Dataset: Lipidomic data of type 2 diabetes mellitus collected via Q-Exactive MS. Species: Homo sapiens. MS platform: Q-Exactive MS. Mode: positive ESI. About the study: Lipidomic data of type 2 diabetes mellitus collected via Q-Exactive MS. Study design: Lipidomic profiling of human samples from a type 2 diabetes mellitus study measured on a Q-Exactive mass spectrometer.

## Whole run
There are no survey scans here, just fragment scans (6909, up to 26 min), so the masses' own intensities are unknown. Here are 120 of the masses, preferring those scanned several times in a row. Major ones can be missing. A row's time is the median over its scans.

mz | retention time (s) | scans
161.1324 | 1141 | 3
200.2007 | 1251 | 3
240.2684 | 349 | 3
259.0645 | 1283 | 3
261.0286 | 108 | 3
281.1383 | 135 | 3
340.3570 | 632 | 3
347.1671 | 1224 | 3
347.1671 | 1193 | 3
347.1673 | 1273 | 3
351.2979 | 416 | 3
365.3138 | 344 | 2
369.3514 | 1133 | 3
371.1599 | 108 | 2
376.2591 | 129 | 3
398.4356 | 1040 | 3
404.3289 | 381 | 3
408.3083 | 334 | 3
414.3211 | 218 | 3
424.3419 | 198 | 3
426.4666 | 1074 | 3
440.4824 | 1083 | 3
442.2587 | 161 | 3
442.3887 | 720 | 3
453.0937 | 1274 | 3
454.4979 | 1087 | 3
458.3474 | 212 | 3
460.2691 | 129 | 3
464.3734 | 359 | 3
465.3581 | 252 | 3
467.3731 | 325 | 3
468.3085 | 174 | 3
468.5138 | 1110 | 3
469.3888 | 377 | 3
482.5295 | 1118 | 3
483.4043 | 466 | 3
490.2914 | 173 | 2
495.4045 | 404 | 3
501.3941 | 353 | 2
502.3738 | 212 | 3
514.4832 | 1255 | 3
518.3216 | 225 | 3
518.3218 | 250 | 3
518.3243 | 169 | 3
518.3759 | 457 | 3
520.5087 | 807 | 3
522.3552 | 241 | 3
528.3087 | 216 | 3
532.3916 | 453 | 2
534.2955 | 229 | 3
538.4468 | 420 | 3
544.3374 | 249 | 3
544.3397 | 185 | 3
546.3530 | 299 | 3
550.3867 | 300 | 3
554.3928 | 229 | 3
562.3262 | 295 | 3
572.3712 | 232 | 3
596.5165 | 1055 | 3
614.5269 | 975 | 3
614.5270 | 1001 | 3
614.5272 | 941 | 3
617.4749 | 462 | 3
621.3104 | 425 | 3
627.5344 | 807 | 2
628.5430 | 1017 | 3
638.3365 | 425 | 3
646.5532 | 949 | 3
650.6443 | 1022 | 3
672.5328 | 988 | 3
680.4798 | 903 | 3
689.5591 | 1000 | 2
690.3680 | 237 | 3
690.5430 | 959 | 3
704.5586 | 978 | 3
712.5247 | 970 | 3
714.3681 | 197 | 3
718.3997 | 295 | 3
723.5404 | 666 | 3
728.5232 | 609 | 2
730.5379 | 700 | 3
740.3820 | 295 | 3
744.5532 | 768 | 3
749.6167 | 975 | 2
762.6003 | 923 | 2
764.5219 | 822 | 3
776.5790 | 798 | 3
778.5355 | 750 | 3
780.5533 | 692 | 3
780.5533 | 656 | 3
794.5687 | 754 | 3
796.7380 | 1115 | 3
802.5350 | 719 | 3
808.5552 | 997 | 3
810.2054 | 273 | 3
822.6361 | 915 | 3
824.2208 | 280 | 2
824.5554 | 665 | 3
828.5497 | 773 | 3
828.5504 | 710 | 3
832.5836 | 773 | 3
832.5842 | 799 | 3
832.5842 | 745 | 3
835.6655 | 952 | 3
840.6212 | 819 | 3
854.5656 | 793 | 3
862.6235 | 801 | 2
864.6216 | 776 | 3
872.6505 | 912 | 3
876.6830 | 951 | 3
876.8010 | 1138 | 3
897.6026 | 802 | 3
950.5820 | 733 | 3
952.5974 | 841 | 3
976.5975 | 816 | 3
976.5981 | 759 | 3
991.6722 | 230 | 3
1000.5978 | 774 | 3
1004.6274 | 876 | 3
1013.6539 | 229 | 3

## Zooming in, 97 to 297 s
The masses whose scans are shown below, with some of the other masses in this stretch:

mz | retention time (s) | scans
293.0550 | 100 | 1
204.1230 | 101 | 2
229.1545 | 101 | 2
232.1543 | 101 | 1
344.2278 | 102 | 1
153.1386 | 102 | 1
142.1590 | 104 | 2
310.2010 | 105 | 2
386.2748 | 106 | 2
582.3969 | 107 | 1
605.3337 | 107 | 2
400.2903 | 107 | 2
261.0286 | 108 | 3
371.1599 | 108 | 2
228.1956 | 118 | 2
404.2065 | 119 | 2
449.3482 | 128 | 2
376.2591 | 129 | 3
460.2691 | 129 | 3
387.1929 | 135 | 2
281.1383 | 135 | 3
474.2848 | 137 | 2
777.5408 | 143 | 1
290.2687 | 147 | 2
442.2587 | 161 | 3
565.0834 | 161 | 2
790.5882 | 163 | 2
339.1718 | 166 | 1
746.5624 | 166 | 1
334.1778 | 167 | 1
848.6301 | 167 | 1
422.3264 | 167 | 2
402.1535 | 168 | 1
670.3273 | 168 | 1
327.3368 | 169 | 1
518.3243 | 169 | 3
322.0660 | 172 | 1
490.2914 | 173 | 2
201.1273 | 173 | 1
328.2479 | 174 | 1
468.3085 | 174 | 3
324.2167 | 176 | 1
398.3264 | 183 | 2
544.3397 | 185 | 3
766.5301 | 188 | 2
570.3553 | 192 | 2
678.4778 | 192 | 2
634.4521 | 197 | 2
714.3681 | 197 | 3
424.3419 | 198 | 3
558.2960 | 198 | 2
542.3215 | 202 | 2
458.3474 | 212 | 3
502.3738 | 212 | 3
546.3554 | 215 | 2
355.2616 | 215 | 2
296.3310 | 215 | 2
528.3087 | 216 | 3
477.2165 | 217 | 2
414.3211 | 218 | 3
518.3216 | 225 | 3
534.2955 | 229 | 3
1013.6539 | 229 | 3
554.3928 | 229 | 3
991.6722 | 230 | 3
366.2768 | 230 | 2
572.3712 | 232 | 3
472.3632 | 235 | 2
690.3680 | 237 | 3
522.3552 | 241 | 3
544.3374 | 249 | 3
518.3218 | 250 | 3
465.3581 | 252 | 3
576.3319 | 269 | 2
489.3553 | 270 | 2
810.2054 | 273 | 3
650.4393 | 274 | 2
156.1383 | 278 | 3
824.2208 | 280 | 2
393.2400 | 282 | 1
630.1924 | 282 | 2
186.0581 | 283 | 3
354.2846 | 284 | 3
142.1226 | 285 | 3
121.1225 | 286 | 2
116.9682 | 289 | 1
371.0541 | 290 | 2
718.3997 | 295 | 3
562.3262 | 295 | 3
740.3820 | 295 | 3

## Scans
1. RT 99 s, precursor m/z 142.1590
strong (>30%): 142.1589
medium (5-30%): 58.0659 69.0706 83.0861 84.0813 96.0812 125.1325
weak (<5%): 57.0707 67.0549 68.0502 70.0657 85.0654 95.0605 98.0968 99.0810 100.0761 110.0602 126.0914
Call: Ion formula C9H20N+; adduct and structure open. Estimated probability 1.00.
Peak formulas, by exact mass:
142.1589: C9H20N+ (precursor)
125.1325: C9H17+ (loss of NH3)
98.0968: C6H12N+ (loss of C3H8)
84.0813: C5H10N+ (loss of C4H10)
83.0861: C6H11+ (loss of C3H9N)
70.0657: C4H8N+ (loss of C5H12)
69.0706: C5H9+ (loss of C4H11N)
67.0549: C5H7+
58.0659: C3H8N+ (loss of C6H12)
57.0707: C4H9+ (loss of C5H11N)

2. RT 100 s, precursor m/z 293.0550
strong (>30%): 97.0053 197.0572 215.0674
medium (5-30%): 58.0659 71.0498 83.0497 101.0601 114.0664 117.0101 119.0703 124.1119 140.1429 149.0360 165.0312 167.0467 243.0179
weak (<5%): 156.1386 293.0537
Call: C7H19O8P2+; most likely C7H18O8P2 as [M+H]+. No structure assigned. Estimated probability 0.94. Likely class: Organic phosphonic acids and derivatives.
Peak formulas, by exact mass:
293.0537: C7H19O8P2+ (precursor)
197.0572: C6H14O5P+ (loss of CH5O3P)
167.0467: C5H12O4P+ (loss of C2H7O4P)
165.0312: C5H10O4P+
149.0360: C5H10O3P+
119.0703: C5H11O3+ (loss of C2H8O5P2)
101.0601: C5H9O2+
97.0053: CH6O3P+ (loss of C6H13O5P)
83.0497: C5H7O+
71.0498: C4H7O+
Ranked candidates for C7H18O8P2 [M+H]+:
CP(=O)(O)OCC(CO)(CO)COP(C)(=O)O (0.46)
none of these (0.54)

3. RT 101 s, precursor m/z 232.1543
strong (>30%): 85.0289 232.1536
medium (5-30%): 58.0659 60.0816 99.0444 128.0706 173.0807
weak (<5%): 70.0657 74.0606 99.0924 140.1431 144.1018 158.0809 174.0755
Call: Lipid: CAR 4:0 (C11H21NO4, [M+H]+). Branching and the place of the chain on the backbone are not determined.
Peak formulas, by exact mass:
232.1536: C11H22NO4+ (precursor)
173.0807: C8H13O4+ (loss of C3H9N)
158.0809: C7H12NO3+ (loss of C4H10O)
140.1431: C9H18N+ (loss of C2H4O4)
128.0706: C6H10NO2+ (loss of C5H12O2)
99.0444: C5H7O2+ (loss of C6H15NO2)
85.0289: C4H5O2+ (loss of C7H17NO2)
60.0816: C3H10N+ (loss of C8H12O4)
58.0659: C3H8N+ (loss of C8H14O4)

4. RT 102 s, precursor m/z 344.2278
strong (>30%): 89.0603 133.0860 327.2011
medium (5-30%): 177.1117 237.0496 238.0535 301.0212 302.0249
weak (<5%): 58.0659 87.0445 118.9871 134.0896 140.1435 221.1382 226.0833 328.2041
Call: [M+NH4]+ of C14H30O8: heptaethylene glycol, OCCOCCOCCOCCOCCOCCOCCO. Estimated probability 0.92. Likely class: Organooxygen compounds.
Peak formulas, by exact mass:
177.1117: C8H17O4+ from *CCOCCOCCOCCO
133.0860: C6H13O3+ from *CCOCCOCCO
89.0603: C4H9O2+ from *CCOCCO
87.0445: C4H7O2+
Ranked candidates for C14H30O8 [M+NH4]+:
heptaethylene glycol, OCCOCCOCCOCCOCCOCCOCCO (0.92)
none of these (0.08)

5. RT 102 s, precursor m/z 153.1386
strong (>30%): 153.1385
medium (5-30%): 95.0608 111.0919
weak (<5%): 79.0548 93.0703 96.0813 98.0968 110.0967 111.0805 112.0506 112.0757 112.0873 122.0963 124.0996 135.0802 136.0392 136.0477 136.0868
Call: Ion formula C9H17N2+; adduct and structure open. Estimated probability 0.97.
Peak formulas, by exact mass:
153.1385: C9H17N2+ (precursor)
122.0963: C8H12N+ (loss of CH5N)
111.0919: C6H11N2+ (loss of C3H6)
110.0967: C7H12N+ (loss of C2H5N)
98.0968: C6H12N+ (loss of C3H5N)
96.0813: C6H10N+ (loss of C3H7N)
95.0608: C5H7N2+ (loss of C4H10)
93.0703: C7H9+ (loss of C2H8N2)
79.0548: C6H7+ (loss of C3H10N2)

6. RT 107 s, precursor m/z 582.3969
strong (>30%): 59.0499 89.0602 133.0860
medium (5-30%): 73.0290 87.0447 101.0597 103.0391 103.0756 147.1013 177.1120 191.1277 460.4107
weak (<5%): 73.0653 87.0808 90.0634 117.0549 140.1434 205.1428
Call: Small ions: 133.0860 C6H13O3+, 103.0756 C5H11O2+, 103.0391 C4H7O3+, 101.0597 C5H9O2+, 89.0602 C4H9O2+, 87.0447 C4H7O2+, 73.0290 C3H5O2+. Commonly read as 133.0860 (polyethylene glycol unit), 89.0602 (polyethylene glycol unit), though other structures fit.

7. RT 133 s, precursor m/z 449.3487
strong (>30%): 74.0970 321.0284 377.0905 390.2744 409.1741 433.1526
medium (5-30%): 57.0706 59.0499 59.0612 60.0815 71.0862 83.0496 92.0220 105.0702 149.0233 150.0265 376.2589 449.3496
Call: Small ions: 149.0233 C8H5O3+, 105.0702 C8H9+, 83.0496 C5H7O+, 74.0970 C4H12N+, 71.0862 C5H11+. Commonly read as 149.0233 (phthalate), though other structures fit.

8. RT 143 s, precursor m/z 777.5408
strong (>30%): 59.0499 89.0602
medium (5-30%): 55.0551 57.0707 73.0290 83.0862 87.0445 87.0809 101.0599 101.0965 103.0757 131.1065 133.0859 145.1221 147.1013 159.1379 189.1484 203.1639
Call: Small ions: 159.1379 C9H19O2+, 133.0859 C6H13O3+, 103.0757 C5H11O2+, 101.0965 C6H13O+, 101.0599 C5H9O2+, 89.0602 C4H9O2+, 87.0809 C5H11O+, 87.0445 C4H7O2+, 83.0862 C6H11+, 73.0290 C3H5O2+. Commonly read as 133.0859 (polyethylene glycol unit), 89.0602 (polyethylene glycol unit), though other structures fit.

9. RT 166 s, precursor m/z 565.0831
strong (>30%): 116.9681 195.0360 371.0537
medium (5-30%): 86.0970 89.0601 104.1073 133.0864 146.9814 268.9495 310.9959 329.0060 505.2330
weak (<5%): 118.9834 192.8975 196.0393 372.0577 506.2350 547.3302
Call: Small ions: 133.0864 C6H13O3+, 104.1073 C5H14NO+, 89.0601 C4H9O2+, 86.0970 C5H12N+. Commonly read as 104.1073 (choline), 89.0601 (polyethylene glycol unit), though other structures fit.

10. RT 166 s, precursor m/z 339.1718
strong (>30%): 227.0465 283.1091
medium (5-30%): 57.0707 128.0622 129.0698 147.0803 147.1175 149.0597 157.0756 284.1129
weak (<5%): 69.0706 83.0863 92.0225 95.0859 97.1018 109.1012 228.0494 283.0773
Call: Losses from the precursor: C4H8 to 283.1091. Small ions: 147.1175 C11H15+, 129.0698 C10H9+.

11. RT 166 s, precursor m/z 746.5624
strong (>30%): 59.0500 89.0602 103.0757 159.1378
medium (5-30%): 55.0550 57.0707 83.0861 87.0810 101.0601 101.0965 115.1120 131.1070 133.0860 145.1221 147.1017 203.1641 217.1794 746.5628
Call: C37H80NO13+; most likely C37H76O13 as [M+NH4]+. No structure assigned. Estimated probability 0.76. Likely class: Organooxygen compounds.
Peak formulas, by exact mass:
746.5628: C37H80NO13+ (precursor)
203.1641: C11H23O3+
159.1378: C9H19O2+
147.1017: C7H15O3+
145.1221: C8H17O2+
133.0860: C6H13O3+
131.1070: C7H15O2+
115.1120: C7H15O+
103.0757: C5H11O2+
101.0965: C6H13O+
101.0601: C5H9O2+
89.0602: C4H9O2+
87.0810: C5H11O+
83.0861: C6H11+
59.0500: C3H7O+
57.0707: C4H9+
55.0550: C4H7+

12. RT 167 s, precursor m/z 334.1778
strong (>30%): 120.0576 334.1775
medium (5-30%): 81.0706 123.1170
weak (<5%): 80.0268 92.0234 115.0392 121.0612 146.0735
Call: C16H29ClNO4+; most likely C16H28ClNO4 as [M+H]+. No structure assigned. Estimated probability 0.77.
Peak formulas, by exact mass:
334.1775: C16H29ClNO4+ (precursor)
123.1170: C9H15+
120.0576: C5H11ClN+
115.0392: C5H7O3+
81.0706: C6H9+
Ranked candidates for C16H28ClNO4 [M+H]+:
CC1(C)CC(OC(=O)CCCC(=O)O)CC(C)(C)N1CCCl (in silico) (0.14)
none of these (0.86)

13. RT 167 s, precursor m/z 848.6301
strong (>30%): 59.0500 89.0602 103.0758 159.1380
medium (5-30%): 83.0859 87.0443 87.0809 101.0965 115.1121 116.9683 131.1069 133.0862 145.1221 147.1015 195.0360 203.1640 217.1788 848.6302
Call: C42H90NO15+; most likely C42H86O15 as [M+NH4]+. No structure assigned. Estimated probability 0.78. Likely class: Organooxygen compounds.
Peak formulas, by exact mass:
848.6302: C42H90NO15+ (precursor)
203.1640: C11H23O3+
159.1380: C9H19O2+
147.1015: C7H15O3+
145.1221: C8H17O2+
133.0862: C6H13O3+
131.1069: C7H15O2+
115.1121: C7H15O+
103.0758: C5H11O2+
101.0965: C6H13O+
89.0602: C4H9O2+
87.0809: C5H11O+
87.0443: C4H7O2+
83.0859: C6H11+
59.0500: C3H7O+

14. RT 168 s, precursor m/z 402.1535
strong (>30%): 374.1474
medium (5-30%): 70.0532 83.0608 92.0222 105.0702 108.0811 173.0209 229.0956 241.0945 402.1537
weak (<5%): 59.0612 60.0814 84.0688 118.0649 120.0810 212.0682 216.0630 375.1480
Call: Small ions: 108.0811 C7H10N+, 105.0702 C8H9+, 83.0608 C4H7N2+. Tentative formulas, best first: C15H25N5O6P+ 0.10.

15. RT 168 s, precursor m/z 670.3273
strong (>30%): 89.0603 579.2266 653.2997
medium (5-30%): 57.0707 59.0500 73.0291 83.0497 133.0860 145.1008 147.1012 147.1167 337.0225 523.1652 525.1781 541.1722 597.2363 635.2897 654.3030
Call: Tentative formulas, best first: C27H53NNaO16+ 0.98. If right, neutral C27H53NO16, [M+Na]+. If C27H53NNaO16+: fragments: 653.2997 C27H50NaO16+, 597.2363 C23H42NaO16+, 147.1167 C11H15+, 147.1012 C7H15O3+, 145.1008 C11H13+, 133.0860 C6H13O3+, 89.0603 C4H9O2+, 83.0497 C5H7O+, 73.0291 C3H5O2+, 59.0500 C3H7O+, 57.0707 C4H9+.

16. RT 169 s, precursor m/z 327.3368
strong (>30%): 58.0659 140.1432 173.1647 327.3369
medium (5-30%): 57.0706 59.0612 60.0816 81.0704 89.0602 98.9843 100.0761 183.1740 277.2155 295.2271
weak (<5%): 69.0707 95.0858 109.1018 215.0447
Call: Tentative composition C20H43N2O+. This spectrum alone may not be enough to confirm it. Estimated probability 0.56.
Peak formulas, by exact mass:
327.3369: C20H43N2O+ (precursor)
183.1740: C12H23O+ (loss of C8H20N2)
173.1647: C9H21N2O+ (loss of C11H22)
140.1432: C9H18N+ (loss of C11H25NO)
109.1018: C8H13+
100.0761: C5H10NO+
95.0858: C7H11+
81.0704: C6H9+
69.0707: C5H9+
60.0816: C3H10N+
59.0612: C2H7N2+
58.0659: C3H8N+
57.0706: C4H9+
Ranked candidates for C20H42N2O [M+H]+:
N-[3-(methylamino)propyl]hexadecanamide, CCCCCCCCCCCCCCCC(=O)NCCCNC (0.25)
none of these (0.75)

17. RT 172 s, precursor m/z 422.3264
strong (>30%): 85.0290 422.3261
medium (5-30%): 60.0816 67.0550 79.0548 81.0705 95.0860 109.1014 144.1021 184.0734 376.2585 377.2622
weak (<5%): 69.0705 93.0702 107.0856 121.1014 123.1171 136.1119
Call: Ion formula C25H44NO4+; adduct and structure open. Estimated probability 1.00. Likely class: Fatty Acyls.
Peak formulas, by exact mass:
422.3261: C25H44NO4+ (precursor)
144.1021: C7H14NO2+
136.1119: C9H14N+
109.1014: C8H13+
95.0860: C7H11+
85.0290: C4H5O2+
81.0705: C6H9+
79.0548: C6H7+
69.0705: C5H9+
67.0550: C5H7+
60.0816: C3H10N+

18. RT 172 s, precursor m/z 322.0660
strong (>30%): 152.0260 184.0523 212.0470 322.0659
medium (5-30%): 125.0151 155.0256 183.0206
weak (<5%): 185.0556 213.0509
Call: [M+H]+, C16H16ClNO2S, COC(=O)C(c1ccccc1Cl)N1CCc2sccc2C1, Clopidogrel [level 2]. (Organic acids and derivatives / Carboxylic acids and derivatives).
Peak formulas, by exact mass:
322.0659: C16H17ClNO2S+ (precursor)
212.0470: C10H11ClNO2+ (loss of C6H6S)
184.0523: C9H11ClNO+ (loss of C7H6OS)
183.0206: C9H8ClO2+ from *C(C(=O)OC)c1ccccc1Cl
155.0256: C8H8ClO+ (loss of C8H9NOS)
152.0260: C8H7ClN+ (loss of C8H10O2S)
125.0151: C7H6Cl+ chlorobenzyl

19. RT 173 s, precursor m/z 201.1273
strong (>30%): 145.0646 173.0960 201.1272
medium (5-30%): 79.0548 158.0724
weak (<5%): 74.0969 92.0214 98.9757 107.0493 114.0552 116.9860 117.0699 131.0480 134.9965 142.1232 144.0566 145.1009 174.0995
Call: Ion formula C14H17O+; adduct and structure open. Estimated probability 0.94.
Peak formulas, by exact mass:
201.1272: C14H17O+ (precursor)
173.0960: C12H13O+ (loss of C2H4)
158.0724: C11H10O+•
145.1009: C11H13+ (loss of C3H4O)
145.0646: C10H9O+ (loss of C4H8)
107.0493: C7H7O+ (loss of C7H10)
79.0548: C6H7+ (loss of C8H10O)
Ranked candidates for C14H18O2 [M+H-H2O]+:
3-(4-ethoxyphenyl)cyclohex-2-en-1-ol, CCOc1ccc(C2=CC(O)CCC2)cc1 (0.14)
6-(4-ethoxyphenyl)bicyclo[3.1.0]hexan-6-ol, CCOc1ccc(C2(O)C3CCCC32)cc1 (0.05)
3-(3-ethoxyphenyl)cyclohex-2-en-1-ol, CCOc1cccc(C2=CC(O)CCC2)c1 (0.05)
cyclopenten-1-yl-(4-ethoxyphenyl)methanol, CCOc1ccc(C(O)C2=CCCC2)cc1 (0.04)
none of these (0.72)

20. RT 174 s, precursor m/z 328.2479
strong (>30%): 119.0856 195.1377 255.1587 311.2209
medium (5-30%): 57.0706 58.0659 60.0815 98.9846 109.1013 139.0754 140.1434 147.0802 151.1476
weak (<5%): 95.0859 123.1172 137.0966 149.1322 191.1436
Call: C18H34NO4+; most likely C18H30O4 as [M+NH4]+. No structure assigned. Estimated probability 0.94.
Peak formulas, by exact mass:
195.1377: C12H19O2+ (loss of C6H15NO2)
151.1476: C11H19+ (loss of C7H15NO4)
147.0802: C10H11O+
139.0754: C8H11O2+ (loss of C10H23NO2)
119.0856: C9H11+
109.1013: C8H13+
57.0706: C4H9+

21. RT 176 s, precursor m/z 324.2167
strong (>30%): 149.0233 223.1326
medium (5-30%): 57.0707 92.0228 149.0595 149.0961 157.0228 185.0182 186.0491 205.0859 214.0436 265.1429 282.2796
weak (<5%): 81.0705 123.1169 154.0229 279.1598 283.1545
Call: C18H30NO4+; most likely C18H26O4 as [M+NH4]+. No structure assigned. Estimated probability 0.98. Likely class: Benzene and substituted derivatives.
Peak formulas, by exact mass:
223.1326: C13H19O3+ (loss of C5H11NO)
149.0961: C10H13O+ (loss of C8H17NO3)
149.0595: C9H9O2+ (loss of C9H21NO2)
149.0233: C8H5O3+
57.0707: C4H9+

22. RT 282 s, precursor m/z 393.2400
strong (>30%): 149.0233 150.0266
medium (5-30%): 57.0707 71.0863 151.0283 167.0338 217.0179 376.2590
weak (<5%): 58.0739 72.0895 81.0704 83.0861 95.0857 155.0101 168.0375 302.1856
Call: Tentative composition C21H38KO4+. This ion alone may not settle the call.

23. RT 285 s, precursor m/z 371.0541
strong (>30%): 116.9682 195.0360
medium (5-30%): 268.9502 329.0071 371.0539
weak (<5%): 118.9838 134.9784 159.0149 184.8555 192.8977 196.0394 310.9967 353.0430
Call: Likely metal adduct ion. Estimated probability 0.78.

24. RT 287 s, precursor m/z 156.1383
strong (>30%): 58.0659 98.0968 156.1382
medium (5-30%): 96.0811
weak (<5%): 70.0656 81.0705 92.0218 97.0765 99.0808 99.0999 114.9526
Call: Tentatively Triacetonamine, CC1(C)CC(=O)CC(C)(C)N1 (C9H17NO, [M+H]+). Estimated probability 0.66.
Peak formulas, by exact mass:
156.1382: C9H18NO+ (precursor)
98.0968: C6H12N+ (loss of C3H6O)
96.0811: C6H10N+ (loss of C3H8O)
58.0659: C3H8N+ (loss of C6H10O)
Ranked candidates for C9H17NO [M+H]+:
Triacetonamine, CC1(C)CC(=O)CC(C)(C)N1 (0.66)
none of these (0.34)

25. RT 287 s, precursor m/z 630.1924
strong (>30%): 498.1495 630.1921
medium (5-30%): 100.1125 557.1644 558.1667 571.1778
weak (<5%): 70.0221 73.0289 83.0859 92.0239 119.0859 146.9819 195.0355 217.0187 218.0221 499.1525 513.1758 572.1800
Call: Small ions: 119.0859 C9H11+, 100.1125 C6H14N+, 83.0859 C6H11+.

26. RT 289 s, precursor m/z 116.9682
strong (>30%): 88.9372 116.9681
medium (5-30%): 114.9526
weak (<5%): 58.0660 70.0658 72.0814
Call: Likely inorganic or metal-containing ion. Estimated probability 0.80.

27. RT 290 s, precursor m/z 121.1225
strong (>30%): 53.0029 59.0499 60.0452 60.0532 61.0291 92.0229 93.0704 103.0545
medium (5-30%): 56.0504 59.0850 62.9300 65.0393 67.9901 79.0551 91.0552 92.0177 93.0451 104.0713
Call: Unassigned.

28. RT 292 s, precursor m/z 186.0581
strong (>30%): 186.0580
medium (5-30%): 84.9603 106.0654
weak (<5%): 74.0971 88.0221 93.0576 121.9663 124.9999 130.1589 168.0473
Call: Tentative composition C8H12NO2S+. Estimated probability 0.62.
Peak formulas, by exact mass:
186.0580: C8H12NO2S+ (precursor)
168.0473: C8H10NOS+ (loss of H2O)
106.0654: C7H8N+ (loss of CH4O2S)
93.0576: C6H7N+•
88.0221: C3H6NS+ (loss of C5H6O2)

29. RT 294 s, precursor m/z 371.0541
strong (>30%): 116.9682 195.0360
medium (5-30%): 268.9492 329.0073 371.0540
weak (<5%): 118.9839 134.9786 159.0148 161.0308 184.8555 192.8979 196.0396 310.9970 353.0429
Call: Likely metal adduct ion. Estimated probability 0.78.

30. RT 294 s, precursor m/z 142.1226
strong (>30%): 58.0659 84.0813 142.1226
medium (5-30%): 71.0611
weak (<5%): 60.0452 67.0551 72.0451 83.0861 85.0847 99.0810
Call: C8H16NO+; most likely C8H15NO as [M+H]+. No structure assigned. Estimated probability 0.72.
Peak formulas, by exact mass:
142.1226: C8H16NO+ (precursor)
84.0813: C5H10N+ (loss of C3H6O)
58.0659: C3H8N+ (loss of C5H8O)

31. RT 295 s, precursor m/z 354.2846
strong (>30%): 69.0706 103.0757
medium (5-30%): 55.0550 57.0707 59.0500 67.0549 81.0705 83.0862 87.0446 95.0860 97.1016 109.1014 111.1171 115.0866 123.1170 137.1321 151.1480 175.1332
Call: C17H40NO6+; most likely C17H36O6 as [M+NH4]+. No structure assigned. A better scan would help confirm this. Estimated probability 0.80.
Peak formulas, by exact mass:
175.1332: C9H19O3+
151.1480: C11H19+
137.1321: C10H17+
123.1170: C9H15+
111.1171: C8H15+
109.1014: C8H13+
103.0757: C5H11O2+
97.1016: C7H13+
95.0860: C7H11+
87.0446: C4H7O2+
83.0862: C6H11+
81.0705: C6H9+
69.0706: C5H9+
67.0549: C5H7+
59.0500: C3H7O+
57.0707: C4H9+
55.0550: C4H7+
Ranked candidates for C17H36O6 [M+NH4]+:
CCCCOCCOCCOCOCCOCCOCCCC (0.34)
CC(C)COCCOCCOCOCCOCCOCC(C)C (0.04)
none of these (0.62)

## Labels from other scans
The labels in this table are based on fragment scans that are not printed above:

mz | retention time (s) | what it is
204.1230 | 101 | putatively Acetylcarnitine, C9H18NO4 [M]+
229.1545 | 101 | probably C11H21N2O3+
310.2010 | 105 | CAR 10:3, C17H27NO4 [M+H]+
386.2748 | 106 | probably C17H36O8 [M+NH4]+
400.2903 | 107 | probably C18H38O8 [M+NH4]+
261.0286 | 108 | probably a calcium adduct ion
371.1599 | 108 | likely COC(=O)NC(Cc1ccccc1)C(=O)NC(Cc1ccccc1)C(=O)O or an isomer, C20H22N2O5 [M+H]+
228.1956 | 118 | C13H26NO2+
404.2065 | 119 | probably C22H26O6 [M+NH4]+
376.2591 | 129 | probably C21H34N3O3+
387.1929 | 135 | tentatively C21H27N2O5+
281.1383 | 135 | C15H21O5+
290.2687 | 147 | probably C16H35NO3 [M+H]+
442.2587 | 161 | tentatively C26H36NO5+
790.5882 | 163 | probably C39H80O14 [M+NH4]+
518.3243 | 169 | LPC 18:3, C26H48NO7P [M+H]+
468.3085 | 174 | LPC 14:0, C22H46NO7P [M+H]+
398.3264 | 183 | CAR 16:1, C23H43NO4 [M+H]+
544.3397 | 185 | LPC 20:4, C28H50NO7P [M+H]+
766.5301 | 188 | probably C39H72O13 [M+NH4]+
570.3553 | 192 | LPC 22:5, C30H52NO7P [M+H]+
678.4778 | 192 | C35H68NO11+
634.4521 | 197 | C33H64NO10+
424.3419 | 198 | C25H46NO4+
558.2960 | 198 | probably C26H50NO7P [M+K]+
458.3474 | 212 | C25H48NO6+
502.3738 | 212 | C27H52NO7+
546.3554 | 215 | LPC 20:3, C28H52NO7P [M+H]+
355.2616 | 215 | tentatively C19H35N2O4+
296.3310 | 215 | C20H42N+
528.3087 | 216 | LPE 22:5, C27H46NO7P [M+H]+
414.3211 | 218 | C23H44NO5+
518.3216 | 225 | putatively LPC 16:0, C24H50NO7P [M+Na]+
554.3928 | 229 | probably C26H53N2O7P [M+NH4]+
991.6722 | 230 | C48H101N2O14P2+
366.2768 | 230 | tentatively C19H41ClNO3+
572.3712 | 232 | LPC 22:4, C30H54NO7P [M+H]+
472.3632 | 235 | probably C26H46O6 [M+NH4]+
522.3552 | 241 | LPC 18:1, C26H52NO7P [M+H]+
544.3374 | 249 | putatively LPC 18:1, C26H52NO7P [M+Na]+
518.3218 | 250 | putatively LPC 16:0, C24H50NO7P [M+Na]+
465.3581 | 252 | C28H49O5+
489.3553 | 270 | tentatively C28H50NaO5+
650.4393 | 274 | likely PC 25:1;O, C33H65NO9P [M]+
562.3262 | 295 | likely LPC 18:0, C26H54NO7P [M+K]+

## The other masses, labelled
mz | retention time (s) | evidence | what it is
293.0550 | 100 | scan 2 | probably C7H18O8P2 [M+H]+
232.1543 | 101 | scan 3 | CAR 4:0, C11H21NO4 [M+H]+
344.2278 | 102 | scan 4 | heptaethylene glycol, C14H30O8 [M+NH4]+, usually a lab contaminant
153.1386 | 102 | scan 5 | C9H17N2+
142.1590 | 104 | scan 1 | C9H20N+
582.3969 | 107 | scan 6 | unknown
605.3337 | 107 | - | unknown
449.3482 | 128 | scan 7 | unknown
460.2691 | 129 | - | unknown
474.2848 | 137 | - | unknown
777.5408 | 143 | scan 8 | unknown
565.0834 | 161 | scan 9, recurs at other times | unknown (perhaps background, or a peak's tail)
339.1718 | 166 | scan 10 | unknown
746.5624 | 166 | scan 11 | probably C37H76O13 [M+NH4]+
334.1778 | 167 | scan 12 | probably C16H28ClNO4 [M+H]+
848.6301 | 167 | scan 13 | probably C42H86O15 [M+NH4]+
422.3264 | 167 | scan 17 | C25H44NO4+
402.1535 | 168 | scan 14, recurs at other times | unknown (perhaps background, or a peak's tail)
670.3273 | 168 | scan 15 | unknown
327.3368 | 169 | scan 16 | tentatively C20H43N2O+
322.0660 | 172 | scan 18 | putatively Clopidogrel, C16H16ClNO2S [M+H]+
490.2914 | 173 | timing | probably [M+Na]+ of the molecule that gives 468.3085 (LPC 14:0)
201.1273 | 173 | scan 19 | C14H17O+
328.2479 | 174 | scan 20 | probably C18H30O4 [M+NH4]+
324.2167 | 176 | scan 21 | probably C18H26O4 [M+NH4]+
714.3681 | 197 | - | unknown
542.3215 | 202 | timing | probably [M+Na]+ of the molecule that gives 558.2960 (C26H50NO7P)
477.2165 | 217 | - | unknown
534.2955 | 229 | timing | probably [M+K]+ of the molecule that gives 518.3216 (putatively LPC 16:0)
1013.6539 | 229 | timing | probably [2M+Na]+ of the molecule that gives 518.3216 (putatively LPC 16:0)
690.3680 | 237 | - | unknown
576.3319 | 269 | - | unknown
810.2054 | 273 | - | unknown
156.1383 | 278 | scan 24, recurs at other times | tentatively Triacetonamine, C9H17NO [M+H]+, usually a lab contaminant (perhaps background, or a peak's tail)
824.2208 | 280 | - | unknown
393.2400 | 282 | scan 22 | tentatively C21H38KO4+
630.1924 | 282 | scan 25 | unknown
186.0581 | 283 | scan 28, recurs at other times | tentatively C8H12NO2S+ (perhaps background, or a peak's tail)
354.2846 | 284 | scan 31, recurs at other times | probably C17H36O6 [M+NH4]+ (perhaps background, or a peak's tail)
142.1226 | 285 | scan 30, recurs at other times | probably C8H15NO [M+H]+ (perhaps background, or a peak's tail)
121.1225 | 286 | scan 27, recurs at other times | unknown (perhaps background, or a peak's tail)
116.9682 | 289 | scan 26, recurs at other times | probably an inorganic or metal-containing ion (perhaps background, or a peak's tail)
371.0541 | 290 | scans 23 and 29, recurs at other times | probably a metal adduct ion (perhaps background, or a peak's tail)
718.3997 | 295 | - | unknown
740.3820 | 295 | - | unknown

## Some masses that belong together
- At 174 s, 2 masses probably come from one molecule, LPC 14:0 (C22H46NO7P): 468.3085 [M+H]+ and 490.2914 [M+Na]+.
- At 198 s, 2 masses probably come from one molecule, C26H50NO7P: 558.2960 [M+K]+ and 542.3215 [M+Na]+.
- At 225 s, 3 masses probably come from one molecule, putatively LPC 16:0 (C24H50NO7P): 518.3216 [M+Na]+, 534.2955 [M+K]+ and 1013.6539 [2M+Na]+.